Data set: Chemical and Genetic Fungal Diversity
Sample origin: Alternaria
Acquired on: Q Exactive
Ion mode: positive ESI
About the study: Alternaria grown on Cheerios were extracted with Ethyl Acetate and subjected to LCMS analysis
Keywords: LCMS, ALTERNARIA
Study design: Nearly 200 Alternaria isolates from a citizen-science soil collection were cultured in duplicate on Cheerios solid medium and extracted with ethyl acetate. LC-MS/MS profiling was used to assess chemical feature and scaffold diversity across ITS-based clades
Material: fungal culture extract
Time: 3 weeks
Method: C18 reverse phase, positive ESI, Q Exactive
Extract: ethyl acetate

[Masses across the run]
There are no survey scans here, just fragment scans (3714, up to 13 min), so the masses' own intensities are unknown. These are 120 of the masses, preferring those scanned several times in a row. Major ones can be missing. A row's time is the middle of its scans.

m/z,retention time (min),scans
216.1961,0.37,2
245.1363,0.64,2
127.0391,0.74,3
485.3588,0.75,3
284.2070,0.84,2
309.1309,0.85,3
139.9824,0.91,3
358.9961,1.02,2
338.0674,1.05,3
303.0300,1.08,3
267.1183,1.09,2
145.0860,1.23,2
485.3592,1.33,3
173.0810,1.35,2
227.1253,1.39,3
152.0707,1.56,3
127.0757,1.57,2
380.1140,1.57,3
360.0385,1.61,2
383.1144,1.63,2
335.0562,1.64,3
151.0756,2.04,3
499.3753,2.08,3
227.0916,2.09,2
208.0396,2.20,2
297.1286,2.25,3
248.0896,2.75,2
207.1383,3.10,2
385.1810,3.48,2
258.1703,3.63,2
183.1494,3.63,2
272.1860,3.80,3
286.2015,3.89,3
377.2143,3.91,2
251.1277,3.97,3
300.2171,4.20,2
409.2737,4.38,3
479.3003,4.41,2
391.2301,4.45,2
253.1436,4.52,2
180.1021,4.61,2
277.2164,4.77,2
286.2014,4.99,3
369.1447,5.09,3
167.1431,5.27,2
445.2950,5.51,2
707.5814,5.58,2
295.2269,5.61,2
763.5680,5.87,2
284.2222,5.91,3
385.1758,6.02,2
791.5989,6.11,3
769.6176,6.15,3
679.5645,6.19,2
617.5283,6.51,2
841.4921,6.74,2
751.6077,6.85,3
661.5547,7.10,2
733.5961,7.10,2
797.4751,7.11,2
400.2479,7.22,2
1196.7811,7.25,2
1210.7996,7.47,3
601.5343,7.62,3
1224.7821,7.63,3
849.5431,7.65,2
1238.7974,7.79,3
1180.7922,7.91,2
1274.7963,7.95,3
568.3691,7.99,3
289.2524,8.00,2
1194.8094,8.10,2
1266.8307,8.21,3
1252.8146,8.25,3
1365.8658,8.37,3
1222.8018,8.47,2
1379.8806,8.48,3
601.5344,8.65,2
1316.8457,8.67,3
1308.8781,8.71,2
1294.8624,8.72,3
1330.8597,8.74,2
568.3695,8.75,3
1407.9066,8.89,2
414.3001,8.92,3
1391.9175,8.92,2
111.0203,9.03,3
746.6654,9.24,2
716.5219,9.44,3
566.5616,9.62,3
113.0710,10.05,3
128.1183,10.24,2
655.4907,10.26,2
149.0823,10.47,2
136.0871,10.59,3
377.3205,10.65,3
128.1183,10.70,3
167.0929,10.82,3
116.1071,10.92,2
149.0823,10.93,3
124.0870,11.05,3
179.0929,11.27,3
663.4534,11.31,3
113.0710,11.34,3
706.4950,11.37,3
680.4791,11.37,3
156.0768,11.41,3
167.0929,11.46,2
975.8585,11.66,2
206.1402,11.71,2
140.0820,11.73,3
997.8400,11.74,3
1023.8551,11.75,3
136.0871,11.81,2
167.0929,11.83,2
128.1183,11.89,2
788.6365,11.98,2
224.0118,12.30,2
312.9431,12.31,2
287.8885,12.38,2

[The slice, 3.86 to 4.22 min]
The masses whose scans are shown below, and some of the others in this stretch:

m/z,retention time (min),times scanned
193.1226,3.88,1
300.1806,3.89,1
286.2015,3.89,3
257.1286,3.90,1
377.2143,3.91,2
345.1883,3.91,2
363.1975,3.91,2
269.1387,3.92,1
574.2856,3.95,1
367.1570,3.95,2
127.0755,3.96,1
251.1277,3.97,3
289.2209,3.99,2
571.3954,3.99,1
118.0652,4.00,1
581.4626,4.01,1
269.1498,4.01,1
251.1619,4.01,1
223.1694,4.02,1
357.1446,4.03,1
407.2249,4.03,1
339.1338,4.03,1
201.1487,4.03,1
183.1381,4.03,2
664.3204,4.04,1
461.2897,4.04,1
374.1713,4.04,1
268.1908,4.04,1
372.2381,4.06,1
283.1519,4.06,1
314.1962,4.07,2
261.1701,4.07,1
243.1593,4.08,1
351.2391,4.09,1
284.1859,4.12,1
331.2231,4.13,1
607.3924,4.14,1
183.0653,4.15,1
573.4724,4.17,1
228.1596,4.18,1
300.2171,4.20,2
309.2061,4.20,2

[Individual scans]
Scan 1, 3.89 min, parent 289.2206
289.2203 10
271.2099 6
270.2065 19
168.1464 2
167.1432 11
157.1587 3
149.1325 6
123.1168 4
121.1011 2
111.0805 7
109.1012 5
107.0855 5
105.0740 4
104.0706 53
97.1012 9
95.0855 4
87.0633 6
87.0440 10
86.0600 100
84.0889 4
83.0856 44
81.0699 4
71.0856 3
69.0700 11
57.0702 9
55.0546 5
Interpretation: By mass alone: 97.1012 C7H13+, 87.0440 C4H7O2+, 86.0600 C4H8NO+, 83.0856 C6H11+, 69.0700 C5H9+, 57.0702 C4H9+. No formula scored well. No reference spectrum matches.

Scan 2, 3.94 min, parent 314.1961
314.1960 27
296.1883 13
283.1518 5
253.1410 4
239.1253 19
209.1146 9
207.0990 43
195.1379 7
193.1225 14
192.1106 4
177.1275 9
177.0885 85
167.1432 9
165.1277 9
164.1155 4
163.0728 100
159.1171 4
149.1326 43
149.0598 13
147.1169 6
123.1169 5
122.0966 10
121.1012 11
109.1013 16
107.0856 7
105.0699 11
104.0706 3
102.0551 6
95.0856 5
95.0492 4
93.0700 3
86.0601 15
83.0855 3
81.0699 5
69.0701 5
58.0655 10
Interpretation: Ion formula probably C16H28NO5+. Much of the strong signal is not assigned to this ion.

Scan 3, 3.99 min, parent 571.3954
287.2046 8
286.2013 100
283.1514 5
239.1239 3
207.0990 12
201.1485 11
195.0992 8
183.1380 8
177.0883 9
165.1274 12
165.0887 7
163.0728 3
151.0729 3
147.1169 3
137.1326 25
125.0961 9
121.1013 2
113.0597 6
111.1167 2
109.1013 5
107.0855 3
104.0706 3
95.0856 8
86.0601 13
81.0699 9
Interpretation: The ion at 286.2013 would be the monomer if this is a proton-bound dimer. By mass alone: 165.1274 C11H17O+, 137.1326 C10H17+, 125.0961 C8H13O+, 113.0597 C6H9O2+, 109.1013 C8H13+, 95.0856 C7H11+, 86.0601 C4H8NO+, 81.0699 C6H9+. No formula scored well. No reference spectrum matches.

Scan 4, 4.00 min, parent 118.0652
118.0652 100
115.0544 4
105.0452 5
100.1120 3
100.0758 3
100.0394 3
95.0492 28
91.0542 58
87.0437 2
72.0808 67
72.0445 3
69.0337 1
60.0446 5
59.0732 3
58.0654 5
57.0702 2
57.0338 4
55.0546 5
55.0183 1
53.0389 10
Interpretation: Ion formula probably C8H8N+.

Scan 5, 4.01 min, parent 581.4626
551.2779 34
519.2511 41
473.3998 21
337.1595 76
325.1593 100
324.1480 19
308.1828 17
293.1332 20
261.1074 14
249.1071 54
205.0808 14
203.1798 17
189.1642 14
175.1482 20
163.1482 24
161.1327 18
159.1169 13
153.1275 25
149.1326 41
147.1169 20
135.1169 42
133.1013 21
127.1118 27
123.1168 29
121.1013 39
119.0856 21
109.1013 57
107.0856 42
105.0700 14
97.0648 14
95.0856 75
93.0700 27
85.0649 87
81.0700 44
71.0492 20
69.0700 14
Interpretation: By mass alone: 163.1482 C12H19+, 161.1327 C12H17+, 159.1169 C12H15+, 153.1275 C10H17O+, 149.1326 C11H17+, 127.1118 C8H15O+, 119.0856 C9H11+, 109.1013 C8H13+, 107.0856 C8H11+, 105.0700 C8H9+, 97.0648 C6H9O+, 95.0856 C7H11+, 93.0700 C7H9+, 85.0649 C5H9O+, 81.0700 C6H9+, 71.0492 C4H7O+, 69.0700 C5H9+. No formula scored well. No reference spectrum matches.

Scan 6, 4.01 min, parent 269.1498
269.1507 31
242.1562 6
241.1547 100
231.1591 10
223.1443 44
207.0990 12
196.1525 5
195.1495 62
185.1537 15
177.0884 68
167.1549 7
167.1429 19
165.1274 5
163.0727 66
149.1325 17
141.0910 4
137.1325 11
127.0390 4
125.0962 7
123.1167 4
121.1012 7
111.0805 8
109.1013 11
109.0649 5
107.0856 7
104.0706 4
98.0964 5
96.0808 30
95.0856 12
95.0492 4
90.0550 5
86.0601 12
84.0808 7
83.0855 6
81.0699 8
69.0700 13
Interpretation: Ion formula probably C13H21N2O4+. Estimated probability 0.59. Likely class: Carboxylic acids and derivatives.
Candidates for C13H20N2O4 [M+H]+, with the chance of each: 0.14 CC1CC(C)(C)CC2(C1)NC(=O)N(CC(=O)O)C2=O; 0.03 CC(C)C1CCC2(CC1)NC(=O)N(CC(=O)O)C2=O; 0.83 not listed
Peaks: m/z 269.1507 precursor; m/z 241.1547 C12H21N2O3+ (CO lost); m/z 223.1443 C12H19N2O2+ (CH2O2 lost); m/z 195.1495 C11H19N2O+ (C2H2O3 lost); m/z 185.1537 C11H21O2+ (C2N2O2 lost); m/z 167.1549 C10H19N2+ (C3H2O4 lost); m/z 167.1429 C11H19O+ (C2H2N2O3 lost); m/z 165.1274 C11H17O+ (C2H4N2O3 lost); m/z 149.1325 C11H17+ (C2H4N2O4 lost); m/z 137.1325 C10H17+ (C3H4N2O4 lost); m/z 127.0390 C6H7O3+ (C7H14N2O lost); m/z 125.0962 C8H13O+ (C5H8N2O3 lost); m/z 111.0805 C7H11O+ (C6H10N2O3 lost); m/z 109.1013 C8H13+ (C5H8N2O4 lost); m/z 109.0649 C7H9O+ (C6H12N2O3 lost); m/z 107.0856 C8H11+ (C5H10N2O4 lost); m/z 104.0706 C4H10NO2+ (C9H11NO2 lost); m/z 98.0964 C6H12N+ (C7H9NO4 lost); m/z 96.0808 C6H10N+ (C7H11NO4 lost); m/z 95.0856 C7H11+ (C6H10N2O4 lost); m/z 95.0492 C6H7O+ (C7H14N2O3 lost); m/z 90.0550 C3H8NO2+ (C10H13NO2 lost); m/z 86.0601 C4H8NO+ (C9H13NO3 lost); m/z 84.0808 C5H10N+ (C8H11NO4 lost); m/z 83.0855 C6H11+ (C7H10N2O4 lost); m/z 81.0699 C6H9+ (C7H12N2O4 lost); m/z 69.0700 C5H9+

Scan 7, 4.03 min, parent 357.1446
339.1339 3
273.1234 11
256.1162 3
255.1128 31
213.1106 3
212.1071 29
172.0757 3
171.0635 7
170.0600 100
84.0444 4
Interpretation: Ion formula probably C19H21N2O5+. Estimated probability 0.66.
Candidates for C19H20N2O5 [M+H]+, with the chance of each: 0.15 CC(=O)CC(=O)N1C(=O)C2C(Cc3cccc4c3C2(O)C(=O)N4)C1(C)C (in silico); 0.85 not listed
Peaks: m/z 273.1234 C15H17N2O3+ (C4H4O2 lost); m/z 255.1128 C15H15N2O2+ (C4H6O3 lost); m/z 212.1071 C14H14NO+ (C5H7NO4 lost); m/z 170.0600 C11H8NO+ (C8H13NO4 lost); m/z 84.0444 C4H6NO+

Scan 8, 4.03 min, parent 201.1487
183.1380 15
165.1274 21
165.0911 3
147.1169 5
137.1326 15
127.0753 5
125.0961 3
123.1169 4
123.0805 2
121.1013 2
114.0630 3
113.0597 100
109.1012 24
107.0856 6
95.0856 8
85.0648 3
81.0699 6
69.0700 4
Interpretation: The ion is C11H21O3+. Estimated probability 1.00.
Peaks: m/z 183.1380 C11H19O2+ (H2O lost); m/z 165.1274 C11H17O+ (2 H2O lost); m/z 137.1326 C10H17+ (CH2O2 + H2O lost); m/z 127.0753 C7H11O2+ (C4H10O lost); m/z 113.0597 C6H9O2+ (C5H12O lost); m/z 109.1012 C8H13+ (C3H8O3 lost); m/z 107.0856 C8H11+; m/z 95.0856 C7H11+ (C4H10O3 lost); m/z 81.0699 C6H9+ (C5H12O3 lost); m/z 69.0700 C5H9+ (C6H12O3 lost)

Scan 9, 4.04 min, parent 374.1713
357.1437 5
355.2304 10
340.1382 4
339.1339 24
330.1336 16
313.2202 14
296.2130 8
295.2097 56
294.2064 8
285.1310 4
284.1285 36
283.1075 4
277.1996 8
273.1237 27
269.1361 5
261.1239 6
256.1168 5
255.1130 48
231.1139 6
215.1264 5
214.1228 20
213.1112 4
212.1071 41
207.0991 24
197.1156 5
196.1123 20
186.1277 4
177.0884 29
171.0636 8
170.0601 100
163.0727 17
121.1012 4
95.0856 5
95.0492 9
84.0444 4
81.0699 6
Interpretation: The ion is C19H24N3O5+. Estimated probability 0.94.
Peaks: m/z 357.1437 C19H21N2O5+ (NH3 lost); m/z 339.1339 C19H19N2O4+ (H2O + NH3 lost); m/z 330.1336 C18H20NO5+ (CH4N2 lost); m/z 284.1285 C17H18NO3+ (C2H6N2O2 lost); m/z 273.1237 C15H17N2O3+ (C4H7NO2 lost); m/z 261.1239 C14H17N2O3+ (C5H7NO2 lost); m/z 255.1130 C15H15N2O2+ (C4H9NO3 lost); m/z 231.1139 C13H15N2O2+ (C6H9NO3 lost); m/z 214.1228 C14H16NO+ (C5H8N2O4 lost); m/z 212.1071 C14H14NO+ (C5H10N2O4 lost); m/z 196.1123 C14H14N+ (C5H10N2O5 lost); m/z 186.1277 C13H16N+ (C6H8N2O5 lost); m/z 170.0601 C11H8NO+; m/z 95.0856 C7H11+; m/z 95.0492 C6H7O+; m/z 84.0444 C4H6NO+; m/z 81.0699 C6H9+

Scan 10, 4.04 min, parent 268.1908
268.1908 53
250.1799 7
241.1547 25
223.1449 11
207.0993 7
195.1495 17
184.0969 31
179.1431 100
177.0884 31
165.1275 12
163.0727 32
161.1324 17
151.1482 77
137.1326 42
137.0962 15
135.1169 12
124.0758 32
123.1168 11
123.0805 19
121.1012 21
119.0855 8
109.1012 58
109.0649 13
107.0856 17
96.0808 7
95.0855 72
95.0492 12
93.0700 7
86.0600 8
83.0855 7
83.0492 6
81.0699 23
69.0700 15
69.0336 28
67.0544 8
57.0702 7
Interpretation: The ion is C15H26NO3+. Estimated probability 0.99.
Peaks: m/z 268.1908 precursor; m/z 250.1799 C15H24NO2+ (H2O lost); m/z 184.0969 C9H14NO3+ (C6H12 lost); m/z 179.1431 C12H19O+ (C3H7NO2 lost); m/z 165.1275 C11H17O+ (C4H9NO2 lost); m/z 161.1324 C12H17+ (C3H9NO3 lost); m/z 151.1482 C11H19+ (C4H7NO3 lost); m/z 137.1326 C10H17+ (C5H9NO3 lost); m/z 137.0962 C9H13O+ (C6H13NO2 lost); m/z 124.0758 C7H10NO+ (C8H16O2 lost); m/z 123.0805 C8H11O+ (C7H15NO2 lost); m/z 119.0855 C9H11+ (C6H15NO3 lost); m/z 109.1012 C8H13+ (C7H13NO3 lost); m/z 109.0649 C7H9O+ (C8H17NO2 lost); m/z 107.0856 C8H11+ (C7H15NO3 lost); m/z 96.0808 C6H10N+ (C9H16O3 lost); m/z 95.0855 C7H11+ (C8H15NO3 lost); m/z 95.0492 C6H7O+ (C9H19NO2 lost); m/z 93.0700 C7H9+ (C8H17NO3 lost); m/z 86.0600 C4H8NO+ (C11H18O2 lost); m/z 83.0855 C6H11+ (C9H15NO3 lost); m/z 83.0492 C5H7O+ (C10H19NO2 lost); m/z 81.0699 C6H9+ (C9H17NO3 lost); m/z 69.0700 C5H9+ (C10H17NO3 lost); m/z 69.0336 C4H5O+ (C11H21NO2 lost); m/z 67.0544 C5H7+; m/z 57.0702 C4H9+

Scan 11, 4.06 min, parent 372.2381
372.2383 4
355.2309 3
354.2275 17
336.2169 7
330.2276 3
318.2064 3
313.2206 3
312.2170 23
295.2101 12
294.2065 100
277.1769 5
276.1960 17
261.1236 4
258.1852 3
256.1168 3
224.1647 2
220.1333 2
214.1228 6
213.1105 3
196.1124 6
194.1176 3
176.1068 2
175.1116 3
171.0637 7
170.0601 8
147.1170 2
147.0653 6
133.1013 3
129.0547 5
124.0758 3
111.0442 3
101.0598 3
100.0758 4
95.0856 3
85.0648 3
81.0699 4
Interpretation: C19H34NO6+; most likely C19H33NO6 as [M+H]+. No structure assigned. Estimated probability 0.84.
Peaks: m/z 372.2383 precursor; m/z 354.2275 C19H32NO5+ (H2O lost); m/z 336.2169 C19H30NO4+ (2 H2O lost); m/z 312.2170 C17H30NO4+ (C2H4O2 lost); m/z 294.2065 C17H28NO3+ (C2H6O3 lost); m/z 276.1960 C17H26NO2+; m/z 196.1124 C14H14N+; m/z 170.0601 C11H8NO+; m/z 147.0653 C6H11O4+; m/z 129.0547 C6H9O3+

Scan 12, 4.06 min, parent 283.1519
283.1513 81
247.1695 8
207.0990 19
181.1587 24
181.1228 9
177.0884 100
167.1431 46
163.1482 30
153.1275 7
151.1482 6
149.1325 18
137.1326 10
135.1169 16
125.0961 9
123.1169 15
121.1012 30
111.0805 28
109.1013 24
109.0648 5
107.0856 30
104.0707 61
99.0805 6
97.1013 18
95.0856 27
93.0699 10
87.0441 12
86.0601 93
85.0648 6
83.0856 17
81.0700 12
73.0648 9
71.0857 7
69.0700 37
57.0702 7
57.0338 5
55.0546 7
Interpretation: C13H24NaO5+; most likely C13H24O5 as [M+Na]+. No structure assigned. Another ion of the same compound would help confirm this. Estimated probability 0.92.
Peaks: m/z 283.1513 precursor; m/z 207.0990 C10H16NaO3+ (C3H8O2 lost); m/z 181.1587 C12H21O+ (CH3NaO4 lost); m/z 181.1228 C11H17O2+; m/z 177.0884 C9H14NaO2+ (C4H10O3 lost); m/z 167.1431 C11H19O+ (C2H5NaO4 lost); m/z 163.1482 C12H19+; m/z 153.1275 C10H17O+ (C3H7NaO4 lost); m/z 151.1482 C11H19+ (C2H5NaO5 lost); m/z 149.1325 C11H17+; m/z 137.1326 C10H17+ (C3H7NaO5 lost); m/z 125.0961 C8H13O+ (C5H11NaO4 lost); m/z 111.0805 C7H11O+ (C6H13NaO4 lost); m/z 109.1013 C8H13+ (C5H11NaO5 lost); m/z 109.0648 C7H9O+; m/z 107.0856 C8H11+; m/z 99.0805 C6H11O+ (C7H13NaO4 lost); m/z 97.1013 C7H13+ (C6H11NaO5 lost); m/z 95.0856 C7H11+ (C6H13NaO5 lost); m/z 93.0699 C7H9+; m/z 87.0441 C4H7O2+ (C9H17NaO3 lost); m/z 85.0648 C5H9O+ (C8H15NaO4 lost); m/z 83.0856 C6H11+; m/z 81.0700 C6H9+; m/z 73.0648 C4H9O+; m/z 71.0857 C5H11+; m/z 69.0700 C5H9+; m/z 57.0702 C4H9+; m/z 57.0338 C3H5O+; m/z 55.0546 C4H7+

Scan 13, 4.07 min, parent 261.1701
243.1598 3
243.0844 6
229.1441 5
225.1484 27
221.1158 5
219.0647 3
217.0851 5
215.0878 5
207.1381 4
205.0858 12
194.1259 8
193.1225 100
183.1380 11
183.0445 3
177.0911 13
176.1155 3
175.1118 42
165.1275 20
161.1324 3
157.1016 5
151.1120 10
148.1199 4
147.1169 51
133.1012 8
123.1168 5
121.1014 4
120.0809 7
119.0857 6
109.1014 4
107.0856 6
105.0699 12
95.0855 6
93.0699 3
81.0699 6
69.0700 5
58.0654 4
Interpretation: Elutes with scan 12, and together they fit one molecule, C13H24O5, as [M+Na]+ there and [M+H]+ here. The ion is then C13H25O5+.
Candidates for C13H24O5 [M+H]+, with the chance of each: 0.08 COC(=O)CCCCCCCCC(O)CC(=O)O (in silico); 0.04 3-methoxydodecanedioic acid, COC(CCCCCCCCC(=O)O)CC(=O)O; 0.88 not listed
Peaks: m/z 229.1441 C12H21O4+ (CH4O lost); m/z 225.1484 C13H21O3+ (2 H2O lost); m/z 207.1381 C13H19O2+ (3 H2O lost); m/z 193.1225 C12H17O2+; m/z 183.1380 C11H19O2+ (C2H6O3 lost); m/z 177.0911 C11H13O2+; m/z 175.1118 C12H15O+; m/z 165.1275 C11H17O+; m/z 157.1016 C12H13+; m/z 151.1120 C10H15O+; m/z 119.0857 C9H11+; m/z 107.0856 C8H11+; m/z 105.0699 C8H9+; m/z 95.0855 C7H11+ (C6H14O5 lost); m/z 81.0699 C6H9+ (C7H16O5 lost); m/z 69.0700 C5H9+ (C8H16O5 lost)

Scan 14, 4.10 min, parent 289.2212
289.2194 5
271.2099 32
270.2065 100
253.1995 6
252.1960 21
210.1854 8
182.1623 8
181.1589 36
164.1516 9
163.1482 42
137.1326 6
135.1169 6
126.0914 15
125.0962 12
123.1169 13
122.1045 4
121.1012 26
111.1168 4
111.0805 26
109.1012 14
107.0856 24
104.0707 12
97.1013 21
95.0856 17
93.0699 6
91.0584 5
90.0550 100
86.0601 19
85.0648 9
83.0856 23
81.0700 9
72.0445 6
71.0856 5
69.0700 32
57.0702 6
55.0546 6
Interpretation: By mass alone: 97.1013 C7H13+, 86.0601 C4H8NO+, 85.0648 C5H9O+, 83.0856 C6H11+, 81.0700 C6H9+, 72.0445 C3H6NO+, 69.0700 C5H9+, 57.0702 C4H9+, 55.0546 C4H7+. No formula scored well. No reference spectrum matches.

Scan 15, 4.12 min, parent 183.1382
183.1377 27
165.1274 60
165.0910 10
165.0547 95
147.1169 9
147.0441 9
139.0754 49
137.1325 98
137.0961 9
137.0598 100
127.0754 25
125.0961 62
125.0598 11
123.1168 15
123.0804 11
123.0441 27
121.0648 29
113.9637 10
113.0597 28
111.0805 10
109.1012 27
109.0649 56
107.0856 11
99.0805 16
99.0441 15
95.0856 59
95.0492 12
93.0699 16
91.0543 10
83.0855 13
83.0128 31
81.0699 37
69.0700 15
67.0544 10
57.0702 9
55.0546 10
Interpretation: C11H19O2+; most likely C11H18O2 as [M+H]+. No structure assigned. Estimated probability 0.93.
Peaks: m/z 183.1377 precursor; m/z 165.1274 C11H17O+ (H2O lost); m/z 139.0754 C8H11O2+ (C3H8 lost); m/z 137.1325 C10H17+ (CH2O2 lost); m/z 137.0961 C9H13O+ (C2H6O lost); m/z 127.0754 C7H11O2+ (C4H8 lost); m/z 125.0961 C8H13O+ (C3H6O lost); m/z 125.0598 C7H9O2+ (C4H10 lost); m/z 123.0804 C8H11O+ (C3H8O lost); m/z 121.0648 C8H9O+; m/z 113.0597 C6H9O2+ (C5H10 lost); m/z 111.0805 C7H11O+ (C4H8O lost); m/z 109.1012 C8H13+ (C3H6O2 lost); m/z 109.0649 C7H9O+ (C4H10O lost); m/z 107.0856 C8H11+ (C3H8O2 lost); m/z 99.0805 C6H11O+ (C5H8O lost); m/z 99.0441 C5H7O2+ (C6H12 lost); m/z 95.0856 C7H11+ (C4H8O2 lost); m/z 95.0492 C6H7O+ (C5H12O lost); m/z 93.0699 C7H9+ (C4H10O2 lost); m/z 91.0543 C7H7+; m/z 83.0855 C6H11+ (C5H8O2 lost); m/z 83.0128 C4H3O2+ (C7H16 lost); m/z 81.0699 C6H9+ (C5H10O2 lost); m/z 69.0700 C5H9+ (C6H10O2 lost); m/z 67.0544 C5H7+ (C6H12O2 lost); m/z 57.0702 C4H9+ (C7H10O2 lost); m/z 55.0546 C4H7+ (C7H12O2 lost)

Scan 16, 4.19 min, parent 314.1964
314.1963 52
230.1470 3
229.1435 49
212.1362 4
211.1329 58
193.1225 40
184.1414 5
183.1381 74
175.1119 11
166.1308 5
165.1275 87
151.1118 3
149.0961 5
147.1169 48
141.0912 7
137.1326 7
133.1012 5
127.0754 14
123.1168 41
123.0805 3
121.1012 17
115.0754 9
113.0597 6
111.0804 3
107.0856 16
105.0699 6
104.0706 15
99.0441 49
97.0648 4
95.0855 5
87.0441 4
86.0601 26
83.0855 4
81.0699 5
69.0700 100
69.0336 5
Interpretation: Ion formula probably C16H28NO5+. This scan alone may not settle the call. Estimated probability 0.79.
Peaks: m/z 314.1963 precursor; m/z 229.1435 C12H21O4+ (C4H7NO lost); m/z 211.1329 C12H19O3+ (C4H9NO2 lost); m/z 193.1225 C12H17O2+ (C4H11NO3 lost); m/z 183.1381 C11H19O2+ (C5H9NO3 lost); m/z 165.1275 C11H17O+ (C5H11NO4 lost); m/z 149.0961 C10H13O+ (C6H15NO4 lost); m/z 141.0912 C8H13O2+ (C8H15NO3 lost); m/z 137.1326 C10H17+ (C6H11NO5 lost); m/z 127.0754 C7H11O2+ (C9H17NO3 lost); m/z 115.0754 C6H11O2+ (C10H17NO3 lost); m/z 113.0597 C6H9O2+; m/z 107.0856 C8H11+; m/z 105.0699 C8H9+; m/z 104.0706 C4H10NO2+; m/z 99.0441 C5H7O2+; m/z 95.0855 C7H11+; m/z 87.0441 C4H7O2+; m/z 86.0601 C4H8NO+; m/z 81.0699 C6H9+; m/z 69.0700 C5H9+; m/z 69.0336 C4H5O+

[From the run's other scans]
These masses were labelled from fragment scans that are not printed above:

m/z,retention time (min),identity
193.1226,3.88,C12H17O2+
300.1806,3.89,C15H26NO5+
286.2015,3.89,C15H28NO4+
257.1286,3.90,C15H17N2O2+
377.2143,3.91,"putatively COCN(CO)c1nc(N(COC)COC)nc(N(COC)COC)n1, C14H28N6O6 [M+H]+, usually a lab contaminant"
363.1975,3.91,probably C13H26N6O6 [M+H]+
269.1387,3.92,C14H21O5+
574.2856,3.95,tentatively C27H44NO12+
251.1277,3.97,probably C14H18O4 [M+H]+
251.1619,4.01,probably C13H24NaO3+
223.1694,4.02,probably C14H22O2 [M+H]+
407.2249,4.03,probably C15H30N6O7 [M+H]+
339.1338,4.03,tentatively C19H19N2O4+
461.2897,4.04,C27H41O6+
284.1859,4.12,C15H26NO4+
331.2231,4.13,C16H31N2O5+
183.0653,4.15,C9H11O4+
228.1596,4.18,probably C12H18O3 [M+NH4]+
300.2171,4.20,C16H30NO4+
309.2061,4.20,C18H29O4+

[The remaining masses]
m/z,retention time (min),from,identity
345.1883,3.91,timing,probably [M+H-H2O]+ of the molecule that gives 363.1975 (C13H26N6O6)
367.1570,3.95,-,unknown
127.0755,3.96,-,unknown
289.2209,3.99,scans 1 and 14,unknown
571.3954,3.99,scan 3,unknown
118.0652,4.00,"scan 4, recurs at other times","tentatively C8H8N+ (perhaps background, or a peak's tail)"
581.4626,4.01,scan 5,unknown
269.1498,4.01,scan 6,tentatively C13H21N2O4+
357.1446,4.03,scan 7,tentatively C19H21N2O5+
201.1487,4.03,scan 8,C11H21O3+
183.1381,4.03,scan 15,probably C11H18O2 [M+H]+
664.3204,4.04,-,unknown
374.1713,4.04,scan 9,C19H24N3O5+
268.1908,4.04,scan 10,C15H26NO3+
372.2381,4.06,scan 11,probably C19H33NO6 [M+H]+
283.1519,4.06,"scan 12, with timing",probably [M+Na]+ of the molecule that gives 261.1701 (C13H24O5)
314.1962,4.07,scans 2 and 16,tentatively C16H28NO5+ (the spectrum may be mixed)
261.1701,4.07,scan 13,probably C13H24O5 [M+H]+
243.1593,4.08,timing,probably [M+H-H2O]+ of the molecule that gives 261.1701 (C13H24O5)
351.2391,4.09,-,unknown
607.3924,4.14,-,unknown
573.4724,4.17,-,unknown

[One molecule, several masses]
- At 3.91 min, 2 masses probably come from one molecule, C13H26N6O6: 363.1975 [M+H]+ and 345.1883 [M+H-H2O]+.
- At 4.07 min, 3 masses probably come from one molecule, C13H24O5: 261.1701 [M+H]+, 283.1519 [M+Na]+ and 243.1593 [M+H-H2O]+.